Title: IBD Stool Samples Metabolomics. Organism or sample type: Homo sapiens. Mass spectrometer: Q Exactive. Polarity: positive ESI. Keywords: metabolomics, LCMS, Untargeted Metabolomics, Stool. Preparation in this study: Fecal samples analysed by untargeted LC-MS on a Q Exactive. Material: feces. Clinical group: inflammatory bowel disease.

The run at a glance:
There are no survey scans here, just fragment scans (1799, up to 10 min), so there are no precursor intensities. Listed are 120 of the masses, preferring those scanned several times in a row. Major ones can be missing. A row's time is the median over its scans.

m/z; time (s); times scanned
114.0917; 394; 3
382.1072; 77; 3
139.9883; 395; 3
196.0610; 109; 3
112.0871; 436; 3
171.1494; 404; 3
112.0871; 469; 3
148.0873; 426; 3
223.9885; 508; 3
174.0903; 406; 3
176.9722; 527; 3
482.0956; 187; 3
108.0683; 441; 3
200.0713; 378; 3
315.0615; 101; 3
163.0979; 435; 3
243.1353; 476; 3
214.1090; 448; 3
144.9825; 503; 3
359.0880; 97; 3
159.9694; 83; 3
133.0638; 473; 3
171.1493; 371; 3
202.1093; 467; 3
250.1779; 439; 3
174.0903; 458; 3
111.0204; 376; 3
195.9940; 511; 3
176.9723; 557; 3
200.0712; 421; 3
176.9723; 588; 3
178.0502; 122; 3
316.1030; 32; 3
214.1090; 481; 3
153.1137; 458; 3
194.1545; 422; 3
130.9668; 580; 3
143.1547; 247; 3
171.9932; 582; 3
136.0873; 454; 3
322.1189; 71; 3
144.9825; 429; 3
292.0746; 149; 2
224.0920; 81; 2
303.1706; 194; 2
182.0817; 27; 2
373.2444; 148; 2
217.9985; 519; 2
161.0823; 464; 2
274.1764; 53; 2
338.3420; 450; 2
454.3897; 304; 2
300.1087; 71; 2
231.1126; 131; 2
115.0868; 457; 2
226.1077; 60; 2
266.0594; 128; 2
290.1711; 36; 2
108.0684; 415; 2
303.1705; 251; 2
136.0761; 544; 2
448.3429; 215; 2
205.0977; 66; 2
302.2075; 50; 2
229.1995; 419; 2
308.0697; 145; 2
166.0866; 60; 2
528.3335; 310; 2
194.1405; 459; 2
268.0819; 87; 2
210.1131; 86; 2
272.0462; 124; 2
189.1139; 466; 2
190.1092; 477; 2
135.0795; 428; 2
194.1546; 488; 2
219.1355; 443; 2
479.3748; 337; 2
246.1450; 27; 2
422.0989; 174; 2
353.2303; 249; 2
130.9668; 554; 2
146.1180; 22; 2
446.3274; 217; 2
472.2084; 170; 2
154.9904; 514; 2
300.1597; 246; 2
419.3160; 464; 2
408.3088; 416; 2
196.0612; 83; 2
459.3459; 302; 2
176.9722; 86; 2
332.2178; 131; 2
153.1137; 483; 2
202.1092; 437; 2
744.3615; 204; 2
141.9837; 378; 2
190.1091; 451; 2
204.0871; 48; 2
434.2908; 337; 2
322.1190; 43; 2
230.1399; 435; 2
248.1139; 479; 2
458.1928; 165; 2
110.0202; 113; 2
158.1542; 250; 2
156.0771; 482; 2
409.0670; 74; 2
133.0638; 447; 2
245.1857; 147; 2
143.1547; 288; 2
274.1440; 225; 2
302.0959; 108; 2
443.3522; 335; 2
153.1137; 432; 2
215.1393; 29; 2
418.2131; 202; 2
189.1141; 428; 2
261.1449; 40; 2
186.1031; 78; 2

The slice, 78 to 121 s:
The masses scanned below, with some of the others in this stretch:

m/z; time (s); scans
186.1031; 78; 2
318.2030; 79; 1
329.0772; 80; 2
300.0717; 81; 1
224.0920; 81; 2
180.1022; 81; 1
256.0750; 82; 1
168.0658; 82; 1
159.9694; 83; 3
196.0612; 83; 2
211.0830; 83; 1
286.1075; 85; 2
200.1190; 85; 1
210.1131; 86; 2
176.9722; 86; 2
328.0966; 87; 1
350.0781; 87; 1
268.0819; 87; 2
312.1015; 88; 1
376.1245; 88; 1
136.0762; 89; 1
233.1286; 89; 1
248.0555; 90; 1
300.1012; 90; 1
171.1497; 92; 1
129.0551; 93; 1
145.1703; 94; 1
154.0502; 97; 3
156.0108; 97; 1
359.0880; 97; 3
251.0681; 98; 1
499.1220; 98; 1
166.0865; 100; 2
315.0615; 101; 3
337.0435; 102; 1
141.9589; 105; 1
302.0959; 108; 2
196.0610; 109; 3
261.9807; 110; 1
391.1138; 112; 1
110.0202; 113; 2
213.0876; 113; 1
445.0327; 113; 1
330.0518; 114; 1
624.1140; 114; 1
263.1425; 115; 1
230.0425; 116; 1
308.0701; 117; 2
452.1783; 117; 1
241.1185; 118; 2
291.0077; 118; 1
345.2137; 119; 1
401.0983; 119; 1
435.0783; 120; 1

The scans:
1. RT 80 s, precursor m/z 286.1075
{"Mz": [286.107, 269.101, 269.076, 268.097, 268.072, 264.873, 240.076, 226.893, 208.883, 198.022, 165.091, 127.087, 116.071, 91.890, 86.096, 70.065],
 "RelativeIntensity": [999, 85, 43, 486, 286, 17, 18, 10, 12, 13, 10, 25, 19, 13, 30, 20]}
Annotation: Ion C16H16NO4+, likely [M+H]+ of C16H15NO4; structure open. Estimated probability 0.87.
Peaks: 70.065: C4H8N+; 268.097: C16H14NO3+ (loss of H2O); 286.107: C16H16NO4+ precursor
Structure candidates for C16H15NO4 [M+H]+, most likely first: 0.44 Coumarin 343, O=C(O)c1cc2cc3c4c(c2oc1=O)CCCN4CCC3; 0.03 O=C1C=CC2(O)C3Cc4ccc(O)c5c4C2(CCN3)C1O5; 0.53 none of these

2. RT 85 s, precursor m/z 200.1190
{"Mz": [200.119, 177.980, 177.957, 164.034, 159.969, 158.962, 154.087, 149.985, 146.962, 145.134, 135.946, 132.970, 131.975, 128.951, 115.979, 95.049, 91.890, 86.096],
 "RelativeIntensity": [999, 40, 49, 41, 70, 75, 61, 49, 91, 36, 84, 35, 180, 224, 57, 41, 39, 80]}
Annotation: Low-mass fragments fit 86.096 C5H12N+.

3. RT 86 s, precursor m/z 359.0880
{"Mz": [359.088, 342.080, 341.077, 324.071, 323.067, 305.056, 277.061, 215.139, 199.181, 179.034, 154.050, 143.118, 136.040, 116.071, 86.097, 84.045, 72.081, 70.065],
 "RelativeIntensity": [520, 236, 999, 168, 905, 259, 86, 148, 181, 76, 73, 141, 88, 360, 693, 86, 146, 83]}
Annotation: Ion C17H15N2O7+; neutral C17H14N2O7, RDBE 12; structure open.
Peaks: 70.065: C4H8N+; 84.045: C4H6NO+; 136.040: C7H6NO2+; 154.050: C7H8NO3+; 179.034: C9H7O4+; 277.061: C16H9N2O3+; 305.056: C17H9N2O4+ (loss of 3 H2O); 323.067: C17H11N2O5+ (loss of 2 H2O); 341.077: C17H13N2O6+ (loss of H2O); 359.088: C17H15N2O7+ precursor

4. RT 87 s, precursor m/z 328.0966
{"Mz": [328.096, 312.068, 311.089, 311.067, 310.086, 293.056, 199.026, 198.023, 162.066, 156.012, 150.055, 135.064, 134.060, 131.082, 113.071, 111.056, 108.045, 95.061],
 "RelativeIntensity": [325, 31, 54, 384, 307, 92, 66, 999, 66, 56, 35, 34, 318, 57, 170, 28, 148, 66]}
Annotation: Ion C13H18N3O5S+, likely [M+H]+ of C13H17N3O5S; structure open. Estimated probability 0.90.
Peaks: 95.061: C5H7N2+; 108.045: C6H6NO+; 113.071: C5H9N2O+; 131.082: C5H11N2O2+; 134.060: C8H8NO+; 156.012: C6H6NO2S+; 162.066: C8H8N3O+; 198.023: C8H8NO3S+; 310.086: C13H16N3O4S+ (loss of H2O); 328.096: C13H18N3O5S+ precursor
Structure candidates for C13H17N3O5S [M+H]+, most likely first: 0.14 CC(=O)Nc1ccc(S(=O)(=O)NN=C(C)CCC(=O)O)cc1; 0.86 none of these

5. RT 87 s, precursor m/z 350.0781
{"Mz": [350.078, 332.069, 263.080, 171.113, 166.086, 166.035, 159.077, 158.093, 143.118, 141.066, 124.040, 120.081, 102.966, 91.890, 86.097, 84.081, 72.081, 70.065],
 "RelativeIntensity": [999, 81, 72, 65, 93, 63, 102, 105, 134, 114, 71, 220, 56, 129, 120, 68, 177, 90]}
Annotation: Appears at about the same time as scan 4, and the two masses fit one molecule, C13H17N3O5S, as [M+H]+ there and [M+Na]+ here. So this ion is probably C13H17N3NaO5S+.
Peaks: 70.065: C4H8N+; 72.081: C4H10N+; 84.081: C5H10N+; 86.097: C5H12N+; 120.081: C8H10N+; 124.040: C6H6NO2+; 141.066: C6H9N2O2+; 143.118: C7H15N2O+; 158.093: C6H12N3O2+; 159.077: C6H11N2O3+; 166.086: C9H12NO2+; 171.113: C8H15N2O2+; 263.080: C13H13NO5+•; 332.069: C13H15N3NaO4S+ (loss of H2O); 350.078: C13H17N3NaO5S+ precursor

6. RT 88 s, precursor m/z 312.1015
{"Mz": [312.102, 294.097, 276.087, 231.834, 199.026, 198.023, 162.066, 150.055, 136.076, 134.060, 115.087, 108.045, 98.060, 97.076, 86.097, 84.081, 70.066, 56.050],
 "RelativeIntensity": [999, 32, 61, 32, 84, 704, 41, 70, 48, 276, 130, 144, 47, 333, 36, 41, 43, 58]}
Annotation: Ion C13H18N3O4S+, likely [M+H]+ of C13H17N3O4S; structure open. Estimated probability 0.94.
Peaks: 56.050: C3H6N+; 70.066: C4H8N+; 84.081: C5H10N+; 86.097: C5H12N+; 97.076: C5H9N2+; 98.060: C5H8NO+; 108.045: C6H6NO+; 115.087: C5H11N2O+; 134.060: C8H8NO+; 136.076: C8H10NO+; 150.055: C8H8NO2+; 162.066: C8H8N3O+; 198.023: C8H8NO3S+; 312.102: C13H18N3O4S+ precursor

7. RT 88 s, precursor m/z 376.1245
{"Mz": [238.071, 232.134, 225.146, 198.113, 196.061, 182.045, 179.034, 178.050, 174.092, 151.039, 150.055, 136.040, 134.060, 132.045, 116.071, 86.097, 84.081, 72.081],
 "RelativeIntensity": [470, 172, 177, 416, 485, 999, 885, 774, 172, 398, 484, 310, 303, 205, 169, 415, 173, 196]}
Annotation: Ion formula C15H22NO10+; adduct and structure open. Estimated probability 1.00.
Peaks: 72.081: C4H10N+; 84.081: C5H10N+; 86.097: C5H12N+; 116.071: C5H10NO2+; 132.045: C8H6NO+; 134.060: C8H8NO+; 136.040: C7H6NO2+; 150.055: C8H8NO2+; 151.039: C8H7O3+; 174.092: C11H12NO+; 178.050: C9H8NO3+; 179.034: C9H7O4+; 182.045: C8H8NO4+; 196.061: C9H10NO4+; 198.113: C10H16NO3+; 238.071: C11H12NO5+

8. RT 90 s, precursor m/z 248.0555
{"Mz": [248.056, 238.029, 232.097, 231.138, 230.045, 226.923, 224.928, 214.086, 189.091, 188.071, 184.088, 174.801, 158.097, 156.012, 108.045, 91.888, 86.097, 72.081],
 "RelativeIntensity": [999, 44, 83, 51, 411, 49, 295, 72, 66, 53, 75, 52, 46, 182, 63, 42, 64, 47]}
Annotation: Mass differences fit H2O to 230.045. Low-mass fragments fit 108.045 C6H6NO+.

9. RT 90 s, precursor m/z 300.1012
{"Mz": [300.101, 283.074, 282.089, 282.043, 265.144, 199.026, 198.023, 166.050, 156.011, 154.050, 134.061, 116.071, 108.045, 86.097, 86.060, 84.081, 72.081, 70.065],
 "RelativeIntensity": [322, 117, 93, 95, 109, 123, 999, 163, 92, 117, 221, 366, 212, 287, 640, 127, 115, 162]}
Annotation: Ion C12H18N3O4S+, likely [M+H]+ of C12H17N3O4S; structure open. Estimated probability 0.86.
Peaks: 70.065: C4H8N+; 72.081: C4H10N+; 84.081: C5H10N+; 86.060: C4H8NO+; 86.097: C5H12N+; 108.045: C6H6NO+; 116.071: C5H10NO2+; 134.061: C8H8NO+; 154.050: C7H8NO3+; 156.011: C6H6NO2S+; 166.050: C8H8NO3+; 198.023: C8H8NO3S+; 300.101: C12H18N3O4S+ precursor

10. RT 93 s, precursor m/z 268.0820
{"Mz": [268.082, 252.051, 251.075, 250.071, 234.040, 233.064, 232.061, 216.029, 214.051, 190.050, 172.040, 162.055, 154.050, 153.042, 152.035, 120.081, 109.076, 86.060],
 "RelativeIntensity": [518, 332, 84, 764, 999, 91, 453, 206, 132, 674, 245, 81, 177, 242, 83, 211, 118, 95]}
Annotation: Ion C12H14NO6+, likely [M+H]+ of C12H13NO6; structure open. Estimated probability 0.79.
Peaks: 86.060: C4H8NO+; 120.081: C8H10N+; 152.035: C7H6NO3+; 153.042: C7H7NO3+•; 154.050: C7H8NO3+; 162.055: C9H8NO2+; 172.040: C10H6NO2+; 190.050: C10H8NO3+ (loss of C2H6O3); 214.051: C12H8NO3+ (loss of 3 H2O); 216.029: C11H6NO4+; 232.061: C12H10NO4+ (loss of 2 H2O); 234.040: C11H8NO5+; 250.071: C12H12NO5+ (loss of H2O); 252.051: C11H10NO6+ (loss of CH4); 268.082: C12H14NO6+ precursor

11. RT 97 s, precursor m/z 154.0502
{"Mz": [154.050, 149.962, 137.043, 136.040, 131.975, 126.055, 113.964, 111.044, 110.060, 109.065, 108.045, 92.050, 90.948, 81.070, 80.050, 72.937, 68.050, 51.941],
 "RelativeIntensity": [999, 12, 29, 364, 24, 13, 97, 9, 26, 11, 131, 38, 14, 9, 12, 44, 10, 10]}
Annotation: Ion C7H8NO3+, likely [M+H]+ of C7H7NO3; structure open. Estimated probability 0.95.
Peaks: 92.050: C6H6N+ (loss of CH2O3); 108.045: C6H6NO+ (loss of CH2O2); 110.060: C6H8NO+ (loss of CO2); 136.040: C7H6NO2+ (loss of H2O); 154.050: C7H8NO3+ precursor
Structure candidates for C7H7NO3 [M+H]+, most likely first: 0.31 5-Aminosalicylic acid, Nc1ccc(O)c(C(=O)O)c1; 0.06 Iso-maleimycin, O=C1NC(=O)C2=C1CC(O)C2; 0.06 2-Amino-5-hydroxybenzoic acid, Nc1ccc(O)cc1C(=O)O; 0.06 3-Hydroxyanthranilic acid, Nc1c(O)cccc1C(=O)O; 0.51 none of these

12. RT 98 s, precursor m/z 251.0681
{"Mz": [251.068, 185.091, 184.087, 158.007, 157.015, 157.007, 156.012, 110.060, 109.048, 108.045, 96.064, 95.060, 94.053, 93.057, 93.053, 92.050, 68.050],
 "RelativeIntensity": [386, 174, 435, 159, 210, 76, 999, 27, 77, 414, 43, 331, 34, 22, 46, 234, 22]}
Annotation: [M+H]+ of C11H11N3O2S, probably Sulfapyridine, Nc1ccc(S(=O)(=O)Nc2ccccn2)cc1. The selected precursor is its M+1 isotope peak. Estimated probability 0.74.

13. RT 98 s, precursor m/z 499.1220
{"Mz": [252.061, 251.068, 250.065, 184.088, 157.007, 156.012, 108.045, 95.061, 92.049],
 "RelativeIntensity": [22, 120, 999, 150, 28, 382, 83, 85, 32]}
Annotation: Ion formula C22H23N6O4S2+; adduct and structure open. Estimated probability 0.99.
Peaks: 95.061: C5H7N2+; 108.045: C6H6NO+; 156.012: C6H6NO2S+

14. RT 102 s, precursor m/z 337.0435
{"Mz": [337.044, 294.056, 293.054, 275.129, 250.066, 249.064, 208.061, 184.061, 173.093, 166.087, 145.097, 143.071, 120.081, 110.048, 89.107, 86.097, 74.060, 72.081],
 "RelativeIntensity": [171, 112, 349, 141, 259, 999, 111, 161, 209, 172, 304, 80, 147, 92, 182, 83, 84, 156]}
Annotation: Ion formula C15H10N2NaO6+; adduct and structure open. This ion alone may not settle the call.

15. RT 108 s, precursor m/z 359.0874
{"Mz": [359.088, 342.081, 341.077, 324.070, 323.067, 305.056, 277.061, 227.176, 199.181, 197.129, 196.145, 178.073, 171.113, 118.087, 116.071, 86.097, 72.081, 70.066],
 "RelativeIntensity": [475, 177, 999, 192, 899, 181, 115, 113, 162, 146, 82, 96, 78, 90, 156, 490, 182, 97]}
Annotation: Formula candidates: C17H15N2O7+ 0.82. Top candidate: [M+H]+ of C17H14N2O7. If C17H15N2O7+: fragment formulas: 341.077 C17H13N2O6+, 323.067 C17H11N2O5+, 305.056 C17H9N2O4+, 277.061 C16H9N2O3+, 70.066 C4H8N+. Mass differences fit H2O to 341.077, 2 H2O to 323.067, 3 H2O to 305.056.

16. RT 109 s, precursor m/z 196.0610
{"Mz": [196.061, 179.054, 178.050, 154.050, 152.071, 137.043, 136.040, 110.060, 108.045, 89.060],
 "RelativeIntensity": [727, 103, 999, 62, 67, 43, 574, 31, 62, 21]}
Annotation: Ion formula C9H10NO4+; adduct and structure open. Estimated probability 1.00.
Peaks: 108.045: C6H6NO+ (loss of C3H4O3); 136.040: C7H6NO2+ (loss of C2H4O2); 152.071: C8H10NO2+ (loss of CO2); 154.050: C7H8NO3+ (loss of C2H2O); 178.050: C9H8NO3+ (loss of H2O); 196.061: C9H10NO4+ precursor

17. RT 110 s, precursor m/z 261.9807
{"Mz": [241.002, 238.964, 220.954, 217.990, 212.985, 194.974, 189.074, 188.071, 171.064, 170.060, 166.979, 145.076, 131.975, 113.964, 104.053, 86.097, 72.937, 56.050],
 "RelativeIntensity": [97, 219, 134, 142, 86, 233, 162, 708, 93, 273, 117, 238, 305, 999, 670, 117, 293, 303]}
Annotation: Mass differences fit CO2 to 217.990. Low-mass fragments fit 56.050 C3H6N+.

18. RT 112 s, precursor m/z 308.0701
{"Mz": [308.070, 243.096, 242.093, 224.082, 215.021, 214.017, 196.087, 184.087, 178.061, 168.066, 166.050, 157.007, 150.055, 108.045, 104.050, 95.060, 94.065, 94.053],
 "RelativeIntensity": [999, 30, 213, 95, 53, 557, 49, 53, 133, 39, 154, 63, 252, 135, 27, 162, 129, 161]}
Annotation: Ion C13H14N3O4S+, likely [M+H]+ of C13H13N3O4S; structure open. Estimated probability 0.99.
Peaks: 94.053: C5H6N2+•; 94.065: C6H8N+; 95.060: C5H7N2+; 104.050: C7H6N+; 108.045: C6H6NO+; 150.055: C8H8NO2+; 157.007: C5H5N2O2S+; 166.050: C8H8NO3+; 168.066: C8H10NO3+; 178.061: C8H8N3O2+; 184.087: C11H10N3+; 196.087: C12H10N3+; 214.017: C8H8NO4S+ (loss of C5H6N2); 224.082: C13H10N3O+; 242.093: C13H12N3O2+ (loss of H2O2S); 308.070: C13H14N3O4S+ precursor
Structure candidates for C13H13N3O4S [M+H]+, most likely first: 0.22 O=C(CO)Nc1ccc(S(=O)(=O)Nc2ccccn2)cc1 (in silico); 0.78 none of these

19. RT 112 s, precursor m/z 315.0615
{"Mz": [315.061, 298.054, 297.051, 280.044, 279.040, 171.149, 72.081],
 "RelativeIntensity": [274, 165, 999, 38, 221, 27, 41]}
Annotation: Ion C15H11N2O6+, likely [M+H]+ of C15H10N2O6; structure open. Estimated probability 0.96.
Peaks: 297.051: C15H9N2O5+ (loss of H2O); 315.061: C15H11N2O6+ precursor

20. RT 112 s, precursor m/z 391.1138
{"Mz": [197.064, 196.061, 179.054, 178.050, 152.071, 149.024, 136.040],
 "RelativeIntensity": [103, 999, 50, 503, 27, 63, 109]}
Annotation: Ion formula C18H19N2O8+; adduct and structure open. Estimated probability 1.00. Likely class: Benzene and substituted derivatives.
Peaks: 136.040: C7H6NO2+; 149.024: C8H5O3+; 178.050: C9H8NO3+; 196.061: C9H10NO4+

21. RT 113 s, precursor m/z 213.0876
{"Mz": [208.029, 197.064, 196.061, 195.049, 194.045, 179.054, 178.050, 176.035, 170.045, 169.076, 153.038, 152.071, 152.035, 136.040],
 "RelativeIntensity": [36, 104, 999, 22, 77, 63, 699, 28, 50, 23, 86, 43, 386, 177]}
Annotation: [M+NH4]+ of C9H9NO4, probably N-Acetyl Mesalazine, CC(=O)Nc1ccc(O)c(C(=O)O)c1. Estimated probability 0.84. Likely class: Benzene and substituted derivatives.
Peaks: 136.040: C7H6NO2+ (loss of C2H7NO2); 152.035: C7H6NO3+ from *Nc1ccc(O)c(C(=O)O)c1; 152.071: C8H10NO2+ from *c1cc(NC(C)=O)ccc1O; 170.045: C7H8NO4+ (loss of C2H5N); 178.050: C9H8NO3+ (loss of H2O + NH3); 196.061: C9H10NO4+ (loss of NH3)
Structure candidates for C9H9NO4 [M+NH4]+, most likely first: 0.84 N-Acetyl Mesalazine, CC(=O)Nc1ccc(O)c(C(=O)O)c1; 0.03 5-acetyl-2-amino-4-hydroxybenzoic acid, CC(=O)c1cc(C(=O)O)c(N)cc1O; 0.13 none of these

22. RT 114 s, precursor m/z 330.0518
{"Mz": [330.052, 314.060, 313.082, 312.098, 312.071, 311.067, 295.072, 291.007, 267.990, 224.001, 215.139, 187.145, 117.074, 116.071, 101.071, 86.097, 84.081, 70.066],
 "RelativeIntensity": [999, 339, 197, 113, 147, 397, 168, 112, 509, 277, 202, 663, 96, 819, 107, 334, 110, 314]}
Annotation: Elutes with scan 18, and together they fit one molecule, C13H13N3O4S, as [M+H]+ there and [M+Na]+ here. That would make the ion C13H13N3NaO4S+.

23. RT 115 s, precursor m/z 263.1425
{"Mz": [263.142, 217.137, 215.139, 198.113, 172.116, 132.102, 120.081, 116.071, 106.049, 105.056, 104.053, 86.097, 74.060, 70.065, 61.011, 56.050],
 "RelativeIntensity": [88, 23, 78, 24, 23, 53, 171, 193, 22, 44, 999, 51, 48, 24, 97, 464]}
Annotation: Ion C11H23N2O3S+, likely [M+H]+ of C11H22N2O3S; structure open. Estimated probability 0.97.
Peaks: 56.050: C3H6N+; 61.011: C2H5S+; 74.060: C3H8NO+; 86.097: C5H12N+; 104.053: C4H10NS+; 116.071: C5H10NO2+; 120.081: C8H10N+; 132.102: C6H14NO2+; 215.139: C10H19N2O3+ (loss of CH4S); 263.142: C11H23N2O3S+ precursor

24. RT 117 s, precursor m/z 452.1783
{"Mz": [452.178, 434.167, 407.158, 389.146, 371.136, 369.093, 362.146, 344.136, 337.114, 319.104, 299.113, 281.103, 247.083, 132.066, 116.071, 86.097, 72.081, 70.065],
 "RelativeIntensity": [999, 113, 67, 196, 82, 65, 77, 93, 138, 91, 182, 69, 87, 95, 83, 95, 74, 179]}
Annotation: Ion formula probably C19H26N5O8+. Estimated probability 0.63.
Peaks: 70.065: C4H8N+; 72.081: C4H10N+; 86.097: C5H12N+; 116.071: C5H10NO2+; 132.066: C5H10NO3+; 247.083: C11H11N4O3+; 281.103: C14H17O6+; 319.104: C14H15N4O5+; 337.114: C14H17N4O6+; 344.136: C16H18N5O4+; 362.146: C16H20N5O5+ (loss of C3H6O3); 369.093: C13H15N5O8+•; 371.136: C18H19N4O5+; 389.146: C18H21N4O6+ (loss of CH5NO2); 407.158: C18H23N4O7+ (loss of CH3NO); 434.167: C19H24N5O7+ (loss of H2O); 452.178: C19H26N5O8+ precursor

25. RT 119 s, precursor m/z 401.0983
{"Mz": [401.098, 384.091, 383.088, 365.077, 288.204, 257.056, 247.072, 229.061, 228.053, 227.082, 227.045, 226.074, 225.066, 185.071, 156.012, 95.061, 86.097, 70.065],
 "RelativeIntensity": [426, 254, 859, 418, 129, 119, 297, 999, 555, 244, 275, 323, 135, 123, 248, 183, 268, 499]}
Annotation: Ion formula probably C19H17N2O8+. Estimated probability 0.57.
Peaks: 70.065: C4H8N+; 95.061: C5H7N2+; 185.071: C11H9N2O+; 225.066: C13H9N2O2+; 226.074: C13H10N2O2+•; 227.045: C12H7N2O3+; 227.082: C13H11N2O2+; 228.053: C12H8N2O3+•; 229.061: C12H9N2O3+; 247.072: C12H11N2O4+; 257.056: C13H9N2O4+; 365.077: C19H13N2O6+ (loss of 2 H2O); 383.088: C19H15N2O7+ (loss of H2O); 401.098: C19H17N2O8+ precursor

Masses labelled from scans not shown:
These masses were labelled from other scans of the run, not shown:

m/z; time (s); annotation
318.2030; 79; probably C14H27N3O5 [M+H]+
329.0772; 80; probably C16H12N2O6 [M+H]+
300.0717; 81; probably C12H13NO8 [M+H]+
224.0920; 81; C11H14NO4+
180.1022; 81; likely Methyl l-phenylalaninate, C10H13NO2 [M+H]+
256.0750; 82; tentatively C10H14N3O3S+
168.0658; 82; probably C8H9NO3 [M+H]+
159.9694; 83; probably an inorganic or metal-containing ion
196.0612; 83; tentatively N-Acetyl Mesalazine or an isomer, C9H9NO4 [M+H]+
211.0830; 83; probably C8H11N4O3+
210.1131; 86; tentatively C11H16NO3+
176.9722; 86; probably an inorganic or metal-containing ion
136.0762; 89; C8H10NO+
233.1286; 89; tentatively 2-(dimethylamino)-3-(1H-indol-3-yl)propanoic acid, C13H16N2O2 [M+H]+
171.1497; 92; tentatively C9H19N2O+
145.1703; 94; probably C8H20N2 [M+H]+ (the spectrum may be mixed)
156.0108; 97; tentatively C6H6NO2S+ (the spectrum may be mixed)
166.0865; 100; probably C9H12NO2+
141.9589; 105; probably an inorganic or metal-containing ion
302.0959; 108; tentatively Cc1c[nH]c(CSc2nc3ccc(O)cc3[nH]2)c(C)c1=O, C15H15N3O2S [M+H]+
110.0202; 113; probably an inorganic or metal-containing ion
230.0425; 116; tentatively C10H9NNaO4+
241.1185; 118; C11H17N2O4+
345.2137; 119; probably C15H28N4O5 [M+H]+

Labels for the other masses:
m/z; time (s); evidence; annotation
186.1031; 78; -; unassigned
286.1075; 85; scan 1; probably C16H15NO4 [M+H]+
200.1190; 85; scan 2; unassigned
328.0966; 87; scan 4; probably C13H17N3O5S [M+H]+
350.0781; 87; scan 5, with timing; probably [M+Na]+ of the molecule that gives 328.0966 (C13H17N3O5S)
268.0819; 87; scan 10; probably C12H13NO6 [M+H]+
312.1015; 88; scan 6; probably C13H17N3O4S [M+H]+
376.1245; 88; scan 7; C15H22NO10+
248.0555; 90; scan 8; unassigned
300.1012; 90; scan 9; probably C12H17N3O4S [M+H]+
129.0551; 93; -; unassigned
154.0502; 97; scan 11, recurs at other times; probably C7H7NO3 [M+H]+ (perhaps background, or a peak's tail)
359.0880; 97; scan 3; C17H15N2O7+
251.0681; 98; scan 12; perhaps an isotope peak of C11H12N3O2S+
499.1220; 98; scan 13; C22H23N6O4S2+
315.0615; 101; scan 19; probably C15H10N2O6 [M+H]+
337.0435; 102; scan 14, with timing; probably [M+Na]+ of the molecule that gives 315.0615 (C15H10N2O6)
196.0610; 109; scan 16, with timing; probably [M+H]+ of the molecule that gives 213.0876 (likely N-Acetyl Mesalazine)
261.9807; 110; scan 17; unassigned
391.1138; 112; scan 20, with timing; probably [2M+H]+ of the molecule that gives 213.0876 (likely N-Acetyl Mesalazine)
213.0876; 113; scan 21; likely N-Acetyl Mesalazine, C9H9NO4 [M+NH4]+
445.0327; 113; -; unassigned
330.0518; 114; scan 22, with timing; probably [M+Na]+ of the molecule that gives 308.0701 (C13H13N3O4S)
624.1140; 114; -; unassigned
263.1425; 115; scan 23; probably C11H22N2O3S [M+H]+
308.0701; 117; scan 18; probably C13H13N3O4S [M+H]+
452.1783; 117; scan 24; tentatively C19H26N5O8+
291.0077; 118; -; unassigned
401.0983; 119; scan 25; tentatively C19H17N2O8+
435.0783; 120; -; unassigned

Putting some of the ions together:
- At 87 s, 2 masses probably come from one molecule, C13H17N3O5S: 328.0966 [M+H]+ and 350.0781 [M+Na]+.
- At 101 s, 2 masses probably come from one molecule, C15H10N2O6: 315.0615 [M+H]+ and 337.0435 [M+Na]+.
- At 113 s, 3 masses probably come from one molecule, likely N-Acetyl Mesalazine (C9H9NO4): 213.0876 [M+NH4]+, 196.0610 [M+H]+ and 391.1138 [2M+H]+.
- At 117 s, 2 masses probably come from one molecule, C13H13N3O4S: 308.0701 [M+H]+ and 330.0518 [M+Na]+.